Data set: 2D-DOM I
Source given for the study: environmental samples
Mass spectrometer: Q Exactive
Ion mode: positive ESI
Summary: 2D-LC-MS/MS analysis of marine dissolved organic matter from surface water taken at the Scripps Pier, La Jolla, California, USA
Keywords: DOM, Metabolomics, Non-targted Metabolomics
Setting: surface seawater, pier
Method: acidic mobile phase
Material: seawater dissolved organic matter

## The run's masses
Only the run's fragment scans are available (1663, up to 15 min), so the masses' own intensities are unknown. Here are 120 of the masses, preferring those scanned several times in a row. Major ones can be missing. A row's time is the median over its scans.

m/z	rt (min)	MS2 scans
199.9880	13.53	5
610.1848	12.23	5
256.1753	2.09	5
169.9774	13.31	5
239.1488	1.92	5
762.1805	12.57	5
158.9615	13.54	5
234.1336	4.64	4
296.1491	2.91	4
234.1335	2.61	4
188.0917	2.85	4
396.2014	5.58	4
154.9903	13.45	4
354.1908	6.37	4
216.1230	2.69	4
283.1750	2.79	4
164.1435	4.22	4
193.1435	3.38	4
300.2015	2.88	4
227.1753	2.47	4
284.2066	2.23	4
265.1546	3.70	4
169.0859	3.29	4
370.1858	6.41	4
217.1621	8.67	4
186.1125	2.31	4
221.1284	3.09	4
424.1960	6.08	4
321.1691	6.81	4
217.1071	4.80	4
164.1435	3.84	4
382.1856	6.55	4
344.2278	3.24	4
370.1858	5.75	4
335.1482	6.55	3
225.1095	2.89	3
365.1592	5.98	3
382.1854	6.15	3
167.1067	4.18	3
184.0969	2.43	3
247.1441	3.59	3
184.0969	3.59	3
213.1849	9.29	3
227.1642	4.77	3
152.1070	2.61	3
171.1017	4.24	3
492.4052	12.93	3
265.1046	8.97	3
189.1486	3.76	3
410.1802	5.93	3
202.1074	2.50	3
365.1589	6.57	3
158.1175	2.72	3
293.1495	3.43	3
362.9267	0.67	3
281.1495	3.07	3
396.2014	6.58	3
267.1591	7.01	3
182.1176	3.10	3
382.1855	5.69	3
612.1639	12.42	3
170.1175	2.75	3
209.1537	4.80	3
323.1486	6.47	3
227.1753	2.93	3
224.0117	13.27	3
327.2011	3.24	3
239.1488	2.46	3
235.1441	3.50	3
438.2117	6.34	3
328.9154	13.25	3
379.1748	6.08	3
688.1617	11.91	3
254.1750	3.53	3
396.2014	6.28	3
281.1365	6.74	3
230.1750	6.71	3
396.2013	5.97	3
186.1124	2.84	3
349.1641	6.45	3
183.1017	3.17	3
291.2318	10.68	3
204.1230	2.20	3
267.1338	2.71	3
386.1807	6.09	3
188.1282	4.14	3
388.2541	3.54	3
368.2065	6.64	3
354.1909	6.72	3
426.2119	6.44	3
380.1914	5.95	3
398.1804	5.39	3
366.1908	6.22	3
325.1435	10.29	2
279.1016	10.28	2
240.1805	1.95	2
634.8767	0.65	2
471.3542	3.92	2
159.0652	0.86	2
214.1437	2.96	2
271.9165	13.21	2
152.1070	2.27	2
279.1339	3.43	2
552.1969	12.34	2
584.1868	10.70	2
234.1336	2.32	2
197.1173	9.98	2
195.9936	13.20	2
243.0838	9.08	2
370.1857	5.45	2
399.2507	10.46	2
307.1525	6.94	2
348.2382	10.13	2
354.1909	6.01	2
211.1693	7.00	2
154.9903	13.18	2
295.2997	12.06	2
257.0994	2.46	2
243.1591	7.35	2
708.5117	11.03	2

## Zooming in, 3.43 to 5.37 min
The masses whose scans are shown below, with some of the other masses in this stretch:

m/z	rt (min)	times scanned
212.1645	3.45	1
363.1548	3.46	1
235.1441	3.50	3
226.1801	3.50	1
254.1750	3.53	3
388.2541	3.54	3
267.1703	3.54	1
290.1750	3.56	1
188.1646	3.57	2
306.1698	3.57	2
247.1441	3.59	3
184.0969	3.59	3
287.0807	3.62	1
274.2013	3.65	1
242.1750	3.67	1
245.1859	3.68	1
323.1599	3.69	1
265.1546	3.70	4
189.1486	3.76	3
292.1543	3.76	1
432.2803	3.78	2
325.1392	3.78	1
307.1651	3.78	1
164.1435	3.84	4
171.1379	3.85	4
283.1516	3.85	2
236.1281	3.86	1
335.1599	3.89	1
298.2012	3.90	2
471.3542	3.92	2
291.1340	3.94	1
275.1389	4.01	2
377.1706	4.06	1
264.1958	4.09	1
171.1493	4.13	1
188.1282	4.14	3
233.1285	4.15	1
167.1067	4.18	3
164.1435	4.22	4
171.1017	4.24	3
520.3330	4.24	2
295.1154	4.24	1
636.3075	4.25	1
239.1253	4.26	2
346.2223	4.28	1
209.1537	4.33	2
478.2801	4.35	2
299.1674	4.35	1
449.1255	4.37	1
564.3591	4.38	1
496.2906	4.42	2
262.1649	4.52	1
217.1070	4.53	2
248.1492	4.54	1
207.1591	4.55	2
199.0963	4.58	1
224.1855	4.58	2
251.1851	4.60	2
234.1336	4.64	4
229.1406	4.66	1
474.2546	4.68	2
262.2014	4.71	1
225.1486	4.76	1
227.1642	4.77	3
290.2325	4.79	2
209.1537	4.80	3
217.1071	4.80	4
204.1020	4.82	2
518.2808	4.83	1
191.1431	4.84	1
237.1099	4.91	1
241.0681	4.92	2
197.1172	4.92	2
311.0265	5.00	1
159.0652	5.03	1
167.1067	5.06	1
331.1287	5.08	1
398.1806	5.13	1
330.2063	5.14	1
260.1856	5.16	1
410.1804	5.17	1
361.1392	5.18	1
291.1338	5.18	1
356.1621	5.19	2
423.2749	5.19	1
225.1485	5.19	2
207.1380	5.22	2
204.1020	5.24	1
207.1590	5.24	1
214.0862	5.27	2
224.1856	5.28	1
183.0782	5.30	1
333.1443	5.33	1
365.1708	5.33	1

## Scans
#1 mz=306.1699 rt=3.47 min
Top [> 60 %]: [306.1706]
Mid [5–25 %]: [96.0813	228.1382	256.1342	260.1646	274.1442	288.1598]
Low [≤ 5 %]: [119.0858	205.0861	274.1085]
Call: C17H24NO4+; most likely C17H23NO4 as [M+H]+. No structure assigned. (p = 0.87).
Peak assignments:
- 96.0813 C6H10N+
- 119.0858 C9H11+ loss of C8H13NO4
- 205.0861 C12H13O3+ loss of C5H11NO
- 228.1382 C15H18NO+ loss of C2H6O3
- 256.1342 C16H18NO2+
- 260.1646 C16H22NO2+ loss of CH2O2
- 274.1442 C16H20NO3+ loss of CH4O
- 288.1598 C17H22NO3+ loss of H2O
- 306.1706 precursor

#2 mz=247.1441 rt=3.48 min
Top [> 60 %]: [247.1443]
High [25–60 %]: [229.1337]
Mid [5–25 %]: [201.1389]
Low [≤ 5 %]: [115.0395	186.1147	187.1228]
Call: Ion formula C14H19N2O2+; adduct and structure open. (p = 1.00).
Peak assignments:
- 201.1389 C13H17N2+ loss of CH2O2
- 229.1337 C14H17N2O+ loss of H2O
- 247.1443 precursor

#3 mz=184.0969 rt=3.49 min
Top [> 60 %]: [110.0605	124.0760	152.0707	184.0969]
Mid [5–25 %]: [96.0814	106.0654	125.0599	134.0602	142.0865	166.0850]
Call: C9H14NO3+; most likely C9H13NO3 as [M+H]+. No structure assigned. (p = 0.81).
Peak assignments:
- 96.0814 C6H10N+ loss of C3H4O3
- 106.0654 C7H8N+ loss of C2H6O3
- 110.0605 C6H8NO+ loss of C3H6O2
- 124.0760 C7H10NO+ loss of C2H4O2
- 125.0599 C7H9O2+ loss of C2H5NO
- 134.0602 C8H8NO+
- 142.0865 C7H12NO2+ loss of C2H2O
- 152.0707 C8H10NO2+ loss of CH4O
- 184.0969 precursor

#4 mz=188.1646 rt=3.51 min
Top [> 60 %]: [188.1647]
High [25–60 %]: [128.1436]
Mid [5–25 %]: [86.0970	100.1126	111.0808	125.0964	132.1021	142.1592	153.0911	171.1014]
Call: C10H22NO2+; most likely C10H21NO2 as [M+H]+. No structure assigned. (p = 0.93).
Peak assignments:
- 86.0970 C5H12N+ loss of C5H10O2
- 100.1126 C6H14N+ loss of C4H8O2
- 111.0808 C7H11O+
- 125.0964 C8H13O+
- 128.1436 C8H18N+ loss of C2H4O2
- 132.1021 C6H14NO2+ loss of C4H8
- 142.1592 C9H20N+ loss of CH2O2
- 188.1647 precursor
Possible structures for C10H21NO2 [M+H]+ (probability):
- 2-(dibutylamino)acetic acid, CCCCN(CCCC)CC(=O)O (25%)
- none of these (75%)

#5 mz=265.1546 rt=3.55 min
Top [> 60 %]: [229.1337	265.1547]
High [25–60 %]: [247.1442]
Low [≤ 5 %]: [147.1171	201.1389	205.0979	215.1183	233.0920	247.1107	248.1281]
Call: Ion formula C14H21N2O3+; adduct and structure open. (p = 0.99).
Peak assignments:
- 147.1171 C11H15+ loss of C3H6N2O3
- 201.1389 C13H17N2+ loss of CH2O2 + H2O
- 205.0979 C11H13N2O2+ loss of C3H8O
- 215.1183 C13H15N2O+
- 229.1337 C14H17N2O+ loss of 2 H2O
- 247.1442 C14H19N2O2+ loss of H2O
- 248.1281 C14H18NO3+ loss of NH3
- 265.1547 precursor

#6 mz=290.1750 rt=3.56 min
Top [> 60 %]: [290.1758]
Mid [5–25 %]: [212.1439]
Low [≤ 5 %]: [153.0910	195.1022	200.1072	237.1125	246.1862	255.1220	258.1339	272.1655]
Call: Ion formula C17H24NO3+; adduct and structure open. (p = 0.96).
Peak assignments:
- 153.0910 C9H13O2+ loss of C8H11NO
- 195.1022 C11H15O3+ loss of C6H9N
- 200.1072 C13H14NO+ loss of C4H10O2
- 212.1439 C15H18N+ loss of C2H6O3
- 246.1862 C16H24NO+ loss of CO2
- 272.1655 C17H22NO2+ loss of H2O
- 290.1758 precursor

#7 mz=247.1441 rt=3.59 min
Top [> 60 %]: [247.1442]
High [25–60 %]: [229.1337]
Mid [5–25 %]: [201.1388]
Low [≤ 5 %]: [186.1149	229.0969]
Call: Ion formula C14H19N2O2+; adduct and structure open. (p = 1.00).
Peak assignments:
- 201.1388 C13H17N2+ loss of CH2O2
- 229.1337 C14H17N2O+ loss of H2O
- 247.1442 precursor

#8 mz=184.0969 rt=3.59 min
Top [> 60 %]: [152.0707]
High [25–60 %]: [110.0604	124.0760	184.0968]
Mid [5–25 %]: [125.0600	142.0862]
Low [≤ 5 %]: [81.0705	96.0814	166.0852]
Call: C9H14NO3+; most likely C9H13NO3 as [M+H]+. No structure assigned. (p = 0.82).
Peak assignments:
- 110.0604 C6H8NO+ loss of C3H6O2
- 124.0760 C7H10NO+ loss of C2H4O2
- 125.0600 C7H9O2+ loss of C2H5NO
- 142.0862 C7H12NO2+ loss of C2H2O
- 152.0707 C8H10NO2+ loss of CH4O
- 184.0968 precursor

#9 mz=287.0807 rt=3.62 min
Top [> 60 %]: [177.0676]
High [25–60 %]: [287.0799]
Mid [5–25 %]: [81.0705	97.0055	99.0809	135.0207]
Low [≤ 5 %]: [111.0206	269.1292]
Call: Likely CCC1(COP(C)(=O)OC)COP(C)(=O)OC1 (C9H20O6P2, [M+H]+). (p = 0.78). Class: Organooxygen compounds.
Peak assignments:
- 81.0705 C6H9+
- 97.0055 CH6O3P+ loss of C8H15O3P
- 99.0809 C6H11O+ loss of C3H10O5P2
- 135.0207 C4H8O3P+ loss of C5H13O3P
- 177.0676 C7H14O3P+ from *CC1(CC)COP(C)(=O)OC1
- 287.0799 precursor
Possible structures for C9H20O6P2 [M+H]+ (probability):
- CCC1(COP(C)(=O)OC)COP(C)(=O)OC1 (78%)
- none of these (22%)

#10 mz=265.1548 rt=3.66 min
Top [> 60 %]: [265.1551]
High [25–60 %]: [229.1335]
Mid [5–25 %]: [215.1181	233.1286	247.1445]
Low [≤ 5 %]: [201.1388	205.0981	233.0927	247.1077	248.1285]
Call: Ion formula C14H21N2O3+; adduct and structure open. (p = 0.99).
Peak assignments:
- 201.1388 C13H17N2+ loss of CH2O2 + H2O
- 205.0981 C11H13N2O2+ loss of C3H8O
- 215.1181 C13H15N2O+
- 229.1335 C14H17N2O+ loss of 2 H2O
- 233.1286 C13H17N2O2+ loss of CH4O
- 247.1445 C14H19N2O2+ loss of H2O
- 248.1285 C14H18NO3+ loss of NH3
- 265.1551 precursor

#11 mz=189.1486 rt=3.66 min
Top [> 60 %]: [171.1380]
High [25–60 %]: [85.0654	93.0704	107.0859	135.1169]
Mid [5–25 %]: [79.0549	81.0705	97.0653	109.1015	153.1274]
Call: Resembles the [M+H]+ spectrum of gamma-Decalactone (CCCCCCC1CCC(=O)O1, m/z 171.1380); the precursor differs by +H2O. 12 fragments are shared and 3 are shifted. That gives C10H21O3+. Treat the relationship as a lead only.
Peak assignments:
- 79.0549 C6H7+
- 81.0705 C6H9+
- 85.0654 C5H9O+ loss of C5H12O2
- 93.0704 C7H9+
- 97.0653 C6H9O+
- 107.0859 C8H11+
- 109.1015 C8H13+
- 135.1169 C10H15+ loss of 3 H2O
- 153.1274 C10H17O+ loss of 2 H2O
- 171.1380 C10H19O2+ loss of H2O

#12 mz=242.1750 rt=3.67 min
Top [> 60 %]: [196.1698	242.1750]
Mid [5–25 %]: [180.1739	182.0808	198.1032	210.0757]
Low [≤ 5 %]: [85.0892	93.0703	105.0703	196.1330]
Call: C13H24NO3+; most likely C13H23NO3 as [M+H]+. No structure assigned. (p = 0.82).
Peak assignments:
- 93.0703 C7H9+ loss of C6H15NO3
- 105.0703 C8H9+
- 196.1330 C11H18NO2+ loss of C2H6O
- 196.1698 C12H22NO+ loss of CH2O2
- 242.1750 precursor

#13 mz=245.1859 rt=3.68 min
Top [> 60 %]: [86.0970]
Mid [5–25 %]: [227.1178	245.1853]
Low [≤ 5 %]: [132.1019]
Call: Tentatively Leucylleucine, CC(C)CC(N)C(=O)NC(CC(C)C)C(=O)O or a related isomer (C12H24N2O3, [M+H]+). (p = 0.52).
Peak assignments:
- 86.0970 C5H12N+ loss of C7H13NO3
- 132.1019 C6H14NO2+ loss of C6H11NO
- 245.1853 precursor

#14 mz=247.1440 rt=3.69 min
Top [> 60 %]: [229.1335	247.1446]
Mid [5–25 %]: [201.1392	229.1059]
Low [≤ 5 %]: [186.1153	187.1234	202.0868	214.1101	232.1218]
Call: Ion formula C14H19N2O2+; adduct and structure open. (p = 1.00).
Peak assignments:
- 201.1392 C13H17N2+ loss of CH2O2
- 229.1335 C14H17N2O+ loss of H2O
- 247.1446 precursor

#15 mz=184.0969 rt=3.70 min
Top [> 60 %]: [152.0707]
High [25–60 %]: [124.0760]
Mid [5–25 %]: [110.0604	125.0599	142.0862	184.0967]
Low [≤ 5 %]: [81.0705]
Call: C9H14NO3+; most likely C9H13NO3 as [M+H]+. No structure assigned. (p = 0.81).
Peak assignments:
- 81.0705 C6H9+ loss of C3H5NO3
- 110.0604 C6H8NO+ loss of C3H6O2
- 124.0760 C7H10NO+ loss of C2H4O2
- 125.0599 C7H9O2+ loss of C2H5NO
- 142.0862 C7H12NO2+ loss of C2H2O
- 152.0707 C8H10NO2+ loss of CH4O
- 184.0967 precursor

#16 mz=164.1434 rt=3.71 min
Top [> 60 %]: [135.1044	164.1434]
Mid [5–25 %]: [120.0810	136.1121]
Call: C11H18N+; most likely C11H17N as [M+H]+. No structure assigned. (p = 0.97). Class: Benzene and substituted derivatives.
Peak assignments:
- 120.0810 C8H10N+ loss of C3H8
- 135.1044 C9H13N+•
- 136.1121 C9H14N+ loss of C2H4
- 164.1434 precursor
Possible structures for C11H17N [M+H]+ (probability):
- N,N-diethyl-3-methylaniline, CCN(CC)c1cccc(C)c1 (48%)
- N,N-diethyl-4-methylaniline, CCN(CC)c1ccc(C)cc1 (4%)
- none of these (48%)

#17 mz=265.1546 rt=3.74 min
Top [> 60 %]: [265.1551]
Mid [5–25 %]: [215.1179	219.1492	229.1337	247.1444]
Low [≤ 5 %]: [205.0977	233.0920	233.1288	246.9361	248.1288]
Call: Ion formula C14H21N2O3+; adduct and structure open. (p = 0.99).
Peak assignments:
- 205.0977 C11H13N2O2+ loss of C3H8O
- 215.1179 C13H15N2O+
- 219.1492 C13H19N2O+ loss of CH2O2
- 229.1337 C14H17N2O+ loss of 2 H2O
- 233.1288 C13H17N2O2+ loss of CH4O
- 247.1444 C14H19N2O2+ loss of H2O
- 248.1288 C14H18NO3+ loss of NH3
- 265.1551 precursor

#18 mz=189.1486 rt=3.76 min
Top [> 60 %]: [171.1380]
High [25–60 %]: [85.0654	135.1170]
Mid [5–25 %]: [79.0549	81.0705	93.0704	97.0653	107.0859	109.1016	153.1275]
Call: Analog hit: gamma-Decalactone | CCCCCCC1CCC(=O)O1 | [M+H]+ | delta +18.0106 | +H2O. (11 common, 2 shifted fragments) That gives C10H21O3+. Treat the relationship as a lead only.
Peak assignments:
- 79.0549 C6H7+
- 81.0705 C6H9+
- 85.0654 C5H9O+ loss of C5H12O2
- 93.0704 C7H9+
- 97.0653 C6H9O+
- 107.0859 C8H11+
- 109.1016 C8H13+
- 135.1170 C10H15+ loss of 3 H2O
- 153.1275 C10H17O+ loss of 2 H2O
- 171.1380 C10H19O2+ loss of H2O

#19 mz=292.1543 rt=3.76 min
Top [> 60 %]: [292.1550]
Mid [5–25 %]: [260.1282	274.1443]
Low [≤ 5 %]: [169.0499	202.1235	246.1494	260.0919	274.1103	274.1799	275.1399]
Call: Ion formula C16H22NO4+; adduct and structure open. (p = 0.98).
Peak assignments:
- 169.0499 C8H9O4+ loss of C8H13N
- 202.1235 C13H16NO+ loss of C3H6O3
- 246.1494 C15H20NO2+ loss of CH2O2
- 260.1282 C15H18NO3+ loss of CH4O
- 274.1443 C16H20NO3+ loss of H2O
- 292.1550 precursor

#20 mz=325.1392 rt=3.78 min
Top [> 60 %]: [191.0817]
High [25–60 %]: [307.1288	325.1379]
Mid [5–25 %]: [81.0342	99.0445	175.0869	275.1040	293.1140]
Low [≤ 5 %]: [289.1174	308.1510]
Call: Likely Quinoxalinedione + 2Methyl +, Cc1cc2[nH]c(=O)c(=O)n(CC(O)C(O)C(O)CO)c2cc1C (C15H20N2O6, [M+H]+). (p = 0.81).
Peak assignments:
- 81.0342 C5H5O+
- 99.0445 C5H7O2+
- 175.0869 C10H11N2O+ loss of C5H10O5
- 191.0817 C10H11N2O2+ from *n1c(=O)c(=O)[nH]c2cc(C)c(C)cc21
- 275.1040 C14H15N2O4+
- 293.1140 C14H17N2O5+ loss of CH4O
- 307.1288 C15H19N2O5+ loss of H2O
- 325.1379 precursor
Possible structures for C15H20N2O6 [M+H]+ (probability):
- Quinoxalinedione + 2Methyl +, Cc1cc2[nH]c(=O)c(=O)n(CC(O)C(O)C(O)CO)c2cc1C (81%)
- none of these (19%)

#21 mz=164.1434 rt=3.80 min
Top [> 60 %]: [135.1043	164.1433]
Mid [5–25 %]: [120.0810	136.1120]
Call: C11H18N+; most likely C11H17N as [M+H]+. No structure assigned. (p = 0.97). Class: Benzene and substituted derivatives.
Peak assignments:
- 120.0810 C8H10N+ loss of C3H8
- 135.1043 C9H13N+•
- 136.1120 C9H14N+ loss of C2H4
- 164.1433 precursor
Possible structures for C11H17N [M+H]+ (probability):
- N,N-diethyl-3-methylaniline, CCN(CC)c1cccc(C)c1 (48%)
- N,N-diethyl-4-methylaniline, CCN(CC)c1ccc(C)cc1 (4%)
- none of these (48%)

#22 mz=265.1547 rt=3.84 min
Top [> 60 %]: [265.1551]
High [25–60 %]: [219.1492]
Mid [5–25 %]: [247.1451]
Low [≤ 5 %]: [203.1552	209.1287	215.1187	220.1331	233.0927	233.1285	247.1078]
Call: Ion formula C14H21N2O3+; adduct and structure open. (p = 0.99).
Peak assignments:
- 203.1552 C13H19N2+ loss of CH2O3
- 209.1287 C11H17N2O2+ loss of C3H4O
- 215.1187 C13H15N2O+
- 219.1492 C13H19N2O+ loss of CH2O2
- 220.1331 C13H18NO2+ loss of CH3NO
- 233.1285 C13H17N2O2+ loss of CH4O
- 247.1451 C14H19N2O2+ loss of H2O
- 265.1551 precursor

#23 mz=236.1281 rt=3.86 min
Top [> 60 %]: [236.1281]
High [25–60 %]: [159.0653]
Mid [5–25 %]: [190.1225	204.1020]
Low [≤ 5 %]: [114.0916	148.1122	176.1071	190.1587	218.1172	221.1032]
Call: Ion formula probably C13H18NO3+. Possibly formed in the source.

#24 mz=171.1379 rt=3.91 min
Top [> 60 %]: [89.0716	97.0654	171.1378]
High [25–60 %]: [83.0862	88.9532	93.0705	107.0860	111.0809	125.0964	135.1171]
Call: Ion formula C10H19O2+; adduct and structure open. (p = 1.00).
Peak assignments:
- 83.0862 C6H11+ loss of C4H8O2
- 93.0705 C7H9+
- 97.0654 C6H9O+ loss of C4H10O
- 107.0860 C8H11+
- 111.0809 C7H11O+ loss of C3H8O
- 125.0964 C8H13O+ loss of C2H6O
- 135.1171 C10H15+ loss of 2 H2O
- 171.1378 precursor

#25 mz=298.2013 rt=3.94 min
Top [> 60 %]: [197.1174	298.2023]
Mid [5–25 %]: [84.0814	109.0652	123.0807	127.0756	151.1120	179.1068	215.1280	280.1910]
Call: Ion formula probably C16H28NO4+. (p = 0.68).
Peak assignments:
- 84.0814 C5H10N+
- 109.0652 C7H9O+ loss of C9H19NO3
- 123.0807 C8H11O+ loss of C8H17NO3
- 127.0756 C7H11O2+ loss of C9H17NO2
- 151.1120 C10H15O+ loss of C6H13NO3
- 179.1068 C11H15O2+ loss of C5H13NO2
- 197.1174 C11H17O3+ loss of C5H11NO
- 215.1280 C11H19O4+ loss of C5H9N
- 280.1910 C16H26NO3+ loss of H2O
- 298.2023 precursor

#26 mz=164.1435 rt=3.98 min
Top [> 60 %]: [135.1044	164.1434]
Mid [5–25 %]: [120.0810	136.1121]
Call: C11H18N+; most likely C11H17N as [M+H]+. No structure assigned. (p = 0.97). Class: Benzene and substituted derivatives.
Peak assignments:
- 120.0810 C8H10N+ loss of C3H8
- 135.1044 C9H13N+•
- 136.1121 C9H14N+ loss of C2H4
- 164.1434 precursor
Possible structures for C11H17N [M+H]+ (probability):
- N,N-diethyl-3-methylaniline, CCN(CC)c1cccc(C)c1 (48%)
- N,N-diethyl-4-methylaniline, CCN(CC)c1ccc(C)cc1 (4%)
- none of these (48%)

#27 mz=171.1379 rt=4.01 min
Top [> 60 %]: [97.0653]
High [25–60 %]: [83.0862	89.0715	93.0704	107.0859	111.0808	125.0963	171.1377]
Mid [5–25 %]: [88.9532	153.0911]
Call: Ion formula C10H19O2+; adduct and structure open. (p = 1.00).
Peak assignments:
- 83.0862 C6H11+ loss of C4H8O2
- 93.0704 C7H9+
- 97.0653 C6H9O+ loss of C4H10O
- 107.0859 C8H11+
- 111.0808 C7H11O+ loss of C3H8O
- 125.0963 C8H13O+ loss of C2H6O
- 171.1377 precursor

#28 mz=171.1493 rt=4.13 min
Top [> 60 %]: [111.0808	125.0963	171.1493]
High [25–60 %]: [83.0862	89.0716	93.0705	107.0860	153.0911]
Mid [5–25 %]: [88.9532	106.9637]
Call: C9H19N2O+; most likely C9H18N2O as [M+H]+. No structure assigned. A better scan would help confirm this. (p = 0.91).
Peak assignments:
- 83.0862 C6H11+ loss of C3H8N2O
- 89.0716 C3H9N2O+ loss of C6H10
- 93.0705 C7H9+
- 107.0860 C8H11+
- 111.0808 C7H11O+ loss of C2H8N2
- 125.0963 C8H13O+ loss of CH6N2
- 171.1493 precursor
Possible structures for C9H18N2O [M+H]+ (probability):
- 2-amino-N-cyclohexylpropanamide, CC(N)C(=O)NC1CCCCC1 (5%)
- 2-(methylamino)-N-(1-methylcyclopentyl)acetamide, CNCC(=O)NC1(C)CCCC1 (3%)
- 1-Cyclohexyl-3-ethylurea, CCNC(=O)NC1CCCCC1 (3%)
- none of these (89%)

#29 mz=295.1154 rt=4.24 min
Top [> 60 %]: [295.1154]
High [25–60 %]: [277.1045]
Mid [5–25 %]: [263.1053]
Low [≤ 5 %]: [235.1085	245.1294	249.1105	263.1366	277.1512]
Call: C13H20NaO6+; most likely C13H20O6 as [M+Na]+. No structure assigned. (p = 0.74).
Peak assignments:
- 277.1045 C13H18NaO5+ loss of H2O
- 295.1154 precursor

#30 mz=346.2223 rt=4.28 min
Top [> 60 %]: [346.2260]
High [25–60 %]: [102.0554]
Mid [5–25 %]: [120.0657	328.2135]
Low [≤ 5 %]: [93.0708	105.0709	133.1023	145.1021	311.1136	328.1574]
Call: Ranked ion formulas (unconfirmed): C17H32NO6+ 0.91. The first would be C17H31NO6 as [M+H]+. If C17H32NO6+: fragment formulas: 145.1021 C11H13+, 133.1023 C10H13+, 120.0657 C4H10NO3+, 105.0709 C8H9+, 102.0554 C4H8NO2+, 93.0708 C7H9+. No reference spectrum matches.

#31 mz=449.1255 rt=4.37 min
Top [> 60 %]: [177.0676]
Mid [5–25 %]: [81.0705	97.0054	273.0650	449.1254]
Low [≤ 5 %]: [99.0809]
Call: Tentatively CCC1(COP(C)(=O)OCC2(CC)COP(C)(=O)OC2)COP(C)(=O)OC1 (C15H31O9P3, [M+H]+). (p = 0.68).
Peak assignments:
- 81.0705 C6H9+
- 97.0054 CH6O3P+
- 99.0809 C6H11O+
- 177.0676 C7H14O3P+
- 273.0650 C8H19O6P2+ loss of C7H13O3P
- 449.1254 precursor
Possible structures for C15H31O9P3 [M+H]+ (probability):
- CCC1(COP(C)(=O)OCC2(CC)COP(C)(=O)OC2)COP(C)(=O)OC1 (68%)
- none of these (32%)

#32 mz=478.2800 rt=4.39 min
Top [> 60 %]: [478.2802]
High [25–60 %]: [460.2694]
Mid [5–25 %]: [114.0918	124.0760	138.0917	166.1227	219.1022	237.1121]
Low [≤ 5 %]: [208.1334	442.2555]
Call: Ion formula C26H40NO7+; adduct and structure open. (p = 0.99).
Peak assignments:
- 114.0918 C6H12NO+
- 124.0760 C7H10NO+
- 138.0917 C8H12NO+
- 166.1227 C10H16NO+
- 208.1334 C12H18NO2+
- 219.1022 C13H15O3+
- 237.1121 C13H17O4+
- 460.2694 C26H38NO6+ loss of H2O
- 478.2802 precursor

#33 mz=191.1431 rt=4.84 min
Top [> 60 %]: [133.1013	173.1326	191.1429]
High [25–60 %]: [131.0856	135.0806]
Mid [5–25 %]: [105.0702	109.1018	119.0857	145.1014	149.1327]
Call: Ion formula C13H19O+; adduct and structure open. (p = 1.00).
Peak assignments:
- 105.0702 C8H9+ loss of C5H10O
- 109.1018 C8H13+ loss of C5H6O
- 119.0857 C9H11+ loss of C4H8O
- 131.0856 C10H11+ loss of C3H8O
- 133.1013 C10H13+ loss of C3H6O
- 135.0806 C9H11O+ loss of C4H8
- 145.1014 C11H13+ loss of C2H6O
- 149.1327 C11H17+ loss of C2H2O
- 173.1326 C13H17+ loss of H2O
- 191.1429 precursor

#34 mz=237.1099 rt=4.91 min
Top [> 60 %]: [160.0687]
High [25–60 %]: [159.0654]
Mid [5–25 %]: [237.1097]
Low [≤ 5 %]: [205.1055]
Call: Ion formula C11H18NaO4+; adduct and structure open. This ion alone may not settle the call. Much of the strong signal is not assigned to this ion.

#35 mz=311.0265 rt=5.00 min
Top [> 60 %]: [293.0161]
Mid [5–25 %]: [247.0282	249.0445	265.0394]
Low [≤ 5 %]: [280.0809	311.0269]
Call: Losses from the precursor: H2O to 293.0161. Ranked ion formulas (unconfirmed): C11H11N4O3S2+ 0.13. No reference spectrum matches.

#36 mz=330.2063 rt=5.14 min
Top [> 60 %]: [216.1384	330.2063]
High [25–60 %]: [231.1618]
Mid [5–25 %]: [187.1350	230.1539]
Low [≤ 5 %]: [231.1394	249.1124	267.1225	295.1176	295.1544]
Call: C20H28NO3+; most likely C20H27NO3 as [M+H]+. No structure assigned. (p = 0.82).
Peak assignments:
- 216.1384 C14H18NO+ loss of C6H10O2
- 230.1539 C15H20NO+ loss of C5H8O2
- 231.1618 C15H21NO+•
- 330.2063 precursor

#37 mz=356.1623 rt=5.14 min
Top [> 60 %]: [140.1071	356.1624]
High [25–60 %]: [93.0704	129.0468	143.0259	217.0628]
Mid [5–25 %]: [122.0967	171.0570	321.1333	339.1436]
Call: Probably not a sample metabolite as such: calcium adduct ion, CaC15H28N2O5+. (p = 0.60)

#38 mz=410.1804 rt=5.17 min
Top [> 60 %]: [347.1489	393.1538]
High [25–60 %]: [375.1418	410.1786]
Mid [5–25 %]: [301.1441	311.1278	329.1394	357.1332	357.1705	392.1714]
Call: C20H28NO8+; most likely C20H24O8 as [M+NH4]+. No structure assigned. (p = 0.89).
Peak assignments:
- 301.1441 C18H21O4+ loss of C2H7NO4
- 311.1278 C19H19O4+
- 329.1394 C19H21O5+
- 347.1489 C19H23O6+ loss of CH5NO2
- 357.1332 C20H21O6+ loss of 2 H2O + NH3
- 392.1714 C20H26NO7+ loss of H2O
- 410.1786 precursor

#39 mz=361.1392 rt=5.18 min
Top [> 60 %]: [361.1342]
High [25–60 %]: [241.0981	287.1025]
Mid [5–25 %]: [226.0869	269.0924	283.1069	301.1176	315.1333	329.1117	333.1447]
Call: Losses from the precursor: CO to 333.1447, CH2O2 to 315.1333, C2H4O2 to 301.1176. No confident formula. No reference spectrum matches.

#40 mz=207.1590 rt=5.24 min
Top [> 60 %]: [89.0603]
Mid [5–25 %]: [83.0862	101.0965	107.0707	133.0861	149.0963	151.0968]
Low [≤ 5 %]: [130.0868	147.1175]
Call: Best structure, with high confidence: Triethylene glycol monobutyl ether, CCCCOCCOCCOCCO (C10H22O4, [M+H]+). (p = 0.97).
Peak assignments:
- 83.0862 C6H11+
- 89.0603 C4H9O2+ from *CCOCCO
- 101.0965 C6H13O+ from *CCOCCCC
- 107.0707 C4H11O3+ from *OCCOCCO
- 133.0861 C6H13O3+ from *CCOCCOCCO
- 151.0968 C6H15O4+ from *OCCOCCOCCO
Possible structures for C10H22O4 [M+H]+ (probability):
- Triethylene glycol monobutyl ether, CCCCOCCOCCOCCO (97%)
- none of these (3%)

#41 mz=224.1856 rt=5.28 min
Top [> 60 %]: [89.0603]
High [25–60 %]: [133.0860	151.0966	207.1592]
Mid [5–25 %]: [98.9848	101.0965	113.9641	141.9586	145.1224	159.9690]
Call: Appears at about the same time as scan 40, and together they fit one molecule, C10H22O4, as [M+H]+ there and [M+NH4]+ here. Best structure, with high confidence: Triethylene glycol monobutyl ether, CCCCOCCOCCOCCO (C10H22O4, [M+NH4]+). A better scan would help confirm this. (p = 0.92).
Peak assignments:
- 89.0603 C4H9O2+ from *CCOCCO
- 101.0965 C6H13O+ from *CCOCCCC
- 145.1224 C8H17O2+ from *CCOCCOCCCC
- 151.0966 C6H15O4+ from *OCCOCCOCCO
- 207.1592 C10H23O4+ loss of NH3
Possible structures for C10H22O4 [M+NH4]+ (probability):
- Triethylene glycol monobutyl ether, CCCCOCCOCCOCCO (92%)
- none of these (8%)

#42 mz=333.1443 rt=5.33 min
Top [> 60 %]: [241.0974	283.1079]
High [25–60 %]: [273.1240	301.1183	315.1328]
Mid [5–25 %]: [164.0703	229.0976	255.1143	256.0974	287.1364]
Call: C17H21N2O5+; most likely C17H20N2O5 as [M+H]+. No structure assigned. (p = 0.88).
Peak assignments:
- 164.0703 C9H10NO2+ loss of C8H11NO3
- 229.0976 C13H13N2O2+ loss of C4H8O3
- 241.0974 C14H13N2O2+ loss of C3H8O3
- 256.0974 C15H14NO3+ loss of C2H7NO2
- 273.1240 C15H17N2O3+ loss of C2H4O2
- 283.1079 C16H15N2O3+
- 301.1183 C16H17N2O4+ loss of CH4O

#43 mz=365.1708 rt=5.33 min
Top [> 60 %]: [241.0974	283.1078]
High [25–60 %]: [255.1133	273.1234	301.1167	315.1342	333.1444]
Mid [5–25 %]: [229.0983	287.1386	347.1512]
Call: C18H25N2O6+; most likely C18H24N2O6 as [M+H]+. No structure assigned. (p = 0.84).
Peak assignments:
- 229.0983 C13H13N2O2+ loss of C5H12O4
- 255.1133 C15H15N2O2+
- 273.1234 C15H17N2O3+ loss of C3H8O3
- 283.1078 C16H15N2O3+
- 287.1386 C16H19N2O3+ loss of C2H6O3
- 315.1342 C17H19N2O4+
- 333.1444 C17H21N2O5+ loss of CH4O

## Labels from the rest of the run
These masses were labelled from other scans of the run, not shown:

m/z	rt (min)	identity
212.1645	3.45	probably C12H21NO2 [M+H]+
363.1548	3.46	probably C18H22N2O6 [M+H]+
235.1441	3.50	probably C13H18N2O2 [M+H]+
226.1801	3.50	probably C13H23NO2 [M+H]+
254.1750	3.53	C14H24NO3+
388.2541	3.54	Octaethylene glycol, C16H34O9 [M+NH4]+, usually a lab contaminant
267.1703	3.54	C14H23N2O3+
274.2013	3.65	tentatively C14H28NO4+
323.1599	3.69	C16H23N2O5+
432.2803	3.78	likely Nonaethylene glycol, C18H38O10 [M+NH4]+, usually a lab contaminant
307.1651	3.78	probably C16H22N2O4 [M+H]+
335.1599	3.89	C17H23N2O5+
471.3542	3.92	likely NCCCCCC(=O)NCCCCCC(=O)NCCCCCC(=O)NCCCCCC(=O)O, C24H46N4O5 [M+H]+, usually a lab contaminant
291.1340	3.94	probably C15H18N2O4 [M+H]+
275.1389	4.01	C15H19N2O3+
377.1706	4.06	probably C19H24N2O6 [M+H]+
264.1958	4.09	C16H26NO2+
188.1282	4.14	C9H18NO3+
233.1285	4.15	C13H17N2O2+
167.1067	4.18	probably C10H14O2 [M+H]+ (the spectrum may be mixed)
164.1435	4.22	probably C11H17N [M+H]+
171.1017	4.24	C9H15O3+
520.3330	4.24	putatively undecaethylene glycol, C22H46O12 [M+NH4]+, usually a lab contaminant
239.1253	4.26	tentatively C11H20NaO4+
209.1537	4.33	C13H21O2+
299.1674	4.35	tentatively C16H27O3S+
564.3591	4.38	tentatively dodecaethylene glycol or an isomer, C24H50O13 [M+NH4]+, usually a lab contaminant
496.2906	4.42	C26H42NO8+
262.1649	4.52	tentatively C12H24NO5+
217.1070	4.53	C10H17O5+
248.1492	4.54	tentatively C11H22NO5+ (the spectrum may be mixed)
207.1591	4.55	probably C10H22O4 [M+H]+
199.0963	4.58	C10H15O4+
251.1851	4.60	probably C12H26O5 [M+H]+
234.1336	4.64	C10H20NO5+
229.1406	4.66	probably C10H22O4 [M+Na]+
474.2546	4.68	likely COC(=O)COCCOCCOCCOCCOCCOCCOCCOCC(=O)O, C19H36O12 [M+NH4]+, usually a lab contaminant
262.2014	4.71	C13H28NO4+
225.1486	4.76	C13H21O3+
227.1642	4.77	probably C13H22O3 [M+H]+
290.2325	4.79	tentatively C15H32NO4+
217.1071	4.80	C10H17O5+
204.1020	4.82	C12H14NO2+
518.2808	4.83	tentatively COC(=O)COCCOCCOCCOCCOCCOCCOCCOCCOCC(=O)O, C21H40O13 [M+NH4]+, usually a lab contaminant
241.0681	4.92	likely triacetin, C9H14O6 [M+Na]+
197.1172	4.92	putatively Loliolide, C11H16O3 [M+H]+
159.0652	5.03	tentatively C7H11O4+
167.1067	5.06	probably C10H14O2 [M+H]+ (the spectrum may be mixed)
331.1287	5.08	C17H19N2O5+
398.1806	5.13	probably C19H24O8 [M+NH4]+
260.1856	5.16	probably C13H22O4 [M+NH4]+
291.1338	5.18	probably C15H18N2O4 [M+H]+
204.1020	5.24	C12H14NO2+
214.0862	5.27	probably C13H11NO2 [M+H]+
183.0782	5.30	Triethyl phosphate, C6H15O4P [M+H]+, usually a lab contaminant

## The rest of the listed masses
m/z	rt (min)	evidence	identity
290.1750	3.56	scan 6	C17H24NO3+
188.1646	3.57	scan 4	probably C10H21NO2 [M+H]+
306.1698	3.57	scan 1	probably C17H23NO4 [M+H]+
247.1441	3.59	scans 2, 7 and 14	C14H19N2O2+
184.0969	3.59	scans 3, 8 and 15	probably C9H13NO3 [M+H]+
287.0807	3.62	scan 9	likely CCC1(COP(C)(=O)OC)COP(C)(=O)OC1, C9H20O6P2 [M+H]+, usually a lab contaminant
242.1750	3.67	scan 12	probably C13H23NO3 [M+H]+
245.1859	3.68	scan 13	tentatively Leucylleucine or an isomer, C12H24N2O3 [M+H]+
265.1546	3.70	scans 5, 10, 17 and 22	C14H21N2O3+
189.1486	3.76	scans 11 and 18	C10H21O3+
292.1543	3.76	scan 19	C16H22NO4+
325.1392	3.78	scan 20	likely Quinoxalinedione + 2Methyl +, C15H20N2O6 [M+H]+
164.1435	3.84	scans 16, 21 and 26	probably C11H17N [M+H]+
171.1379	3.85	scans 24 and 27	C10H19O2+
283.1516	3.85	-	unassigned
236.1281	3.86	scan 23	tentatively C13H18NO3+
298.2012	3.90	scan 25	tentatively C16H28NO4+
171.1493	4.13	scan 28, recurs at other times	probably C9H18N2O [M+H]+ (perhaps background, or a peak's tail)
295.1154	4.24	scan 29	probably C13H20O6 [M+Na]+
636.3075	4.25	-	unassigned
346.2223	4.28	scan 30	unassigned
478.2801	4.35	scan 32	C26H40NO7+
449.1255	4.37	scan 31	tentatively CCC1(COP(C)(=O)OCC2(CC)COP(C)(=O)OC2)COP(C)(=O)OC1, C15H31O9P3 [M+H]+, usually a lab contaminant
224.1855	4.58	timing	probably [M+NH4]+ of the molecule that gives 207.1591 (C10H22O4)
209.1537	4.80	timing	probably [M+H-H2O]+ of the molecule that gives 227.1642 (C13H22O3)
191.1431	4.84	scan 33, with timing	probably [M+H-2H2O]+ of the molecule that gives 227.1642 (C13H22O3)
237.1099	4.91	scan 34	probably C11H18NaO4+ (the spectrum may be mixed)
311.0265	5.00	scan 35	unassigned
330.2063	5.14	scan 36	probably C20H27NO3 [M+H]+
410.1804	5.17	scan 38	probably C20H24O8 [M+NH4]+
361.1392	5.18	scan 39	unassigned
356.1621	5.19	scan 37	probably a calcium adduct ion
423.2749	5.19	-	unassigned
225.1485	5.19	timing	probably [M+H-H2O]+ of the molecule that gives 260.1856 (C13H22O4)
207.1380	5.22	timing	probably [M+H-2H2O]+ of the molecule that gives 260.1856 (C13H22O4)
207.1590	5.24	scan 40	Triethylene glycol monobutyl ether, C10H22O4 [M+H]+, usually a lab contaminant
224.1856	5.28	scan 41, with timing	probably [M+NH4]+ of the molecule that gives 207.1590 (Triethylene glycol monobutyl ether), usually a lab contaminant
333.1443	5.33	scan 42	probably C17H20N2O5 [M+H]+
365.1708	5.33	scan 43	probably C18H24N2O6 [M+H]+

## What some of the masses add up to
- At 4.55 min, 2 masses probably come from one molecule, C10H22O4: 207.1591 [M+H]+ and 224.1855 [M+NH4]+.
- At 4.77 min, 3 masses probably come from one molecule, C13H22O3: 227.1642 [M+H]+, 209.1537 [M+H-H2O]+ and 191.1431 [M+H-2H2O]+.
- At 5.16 min, 3 masses probably come from one molecule, C13H22O4: 260.1856 [M+NH4]+, 225.1485 [M+H-H2O]+ and 207.1380 [M+H-2H2O]+.
- At 5.24 min, 2 masses probably come from one molecule, Triethylene glycol monobutyl ether (C10H22O4), usually a lab contaminant: 207.1590 [M+H]+ and 224.1856 [M+NH4]+.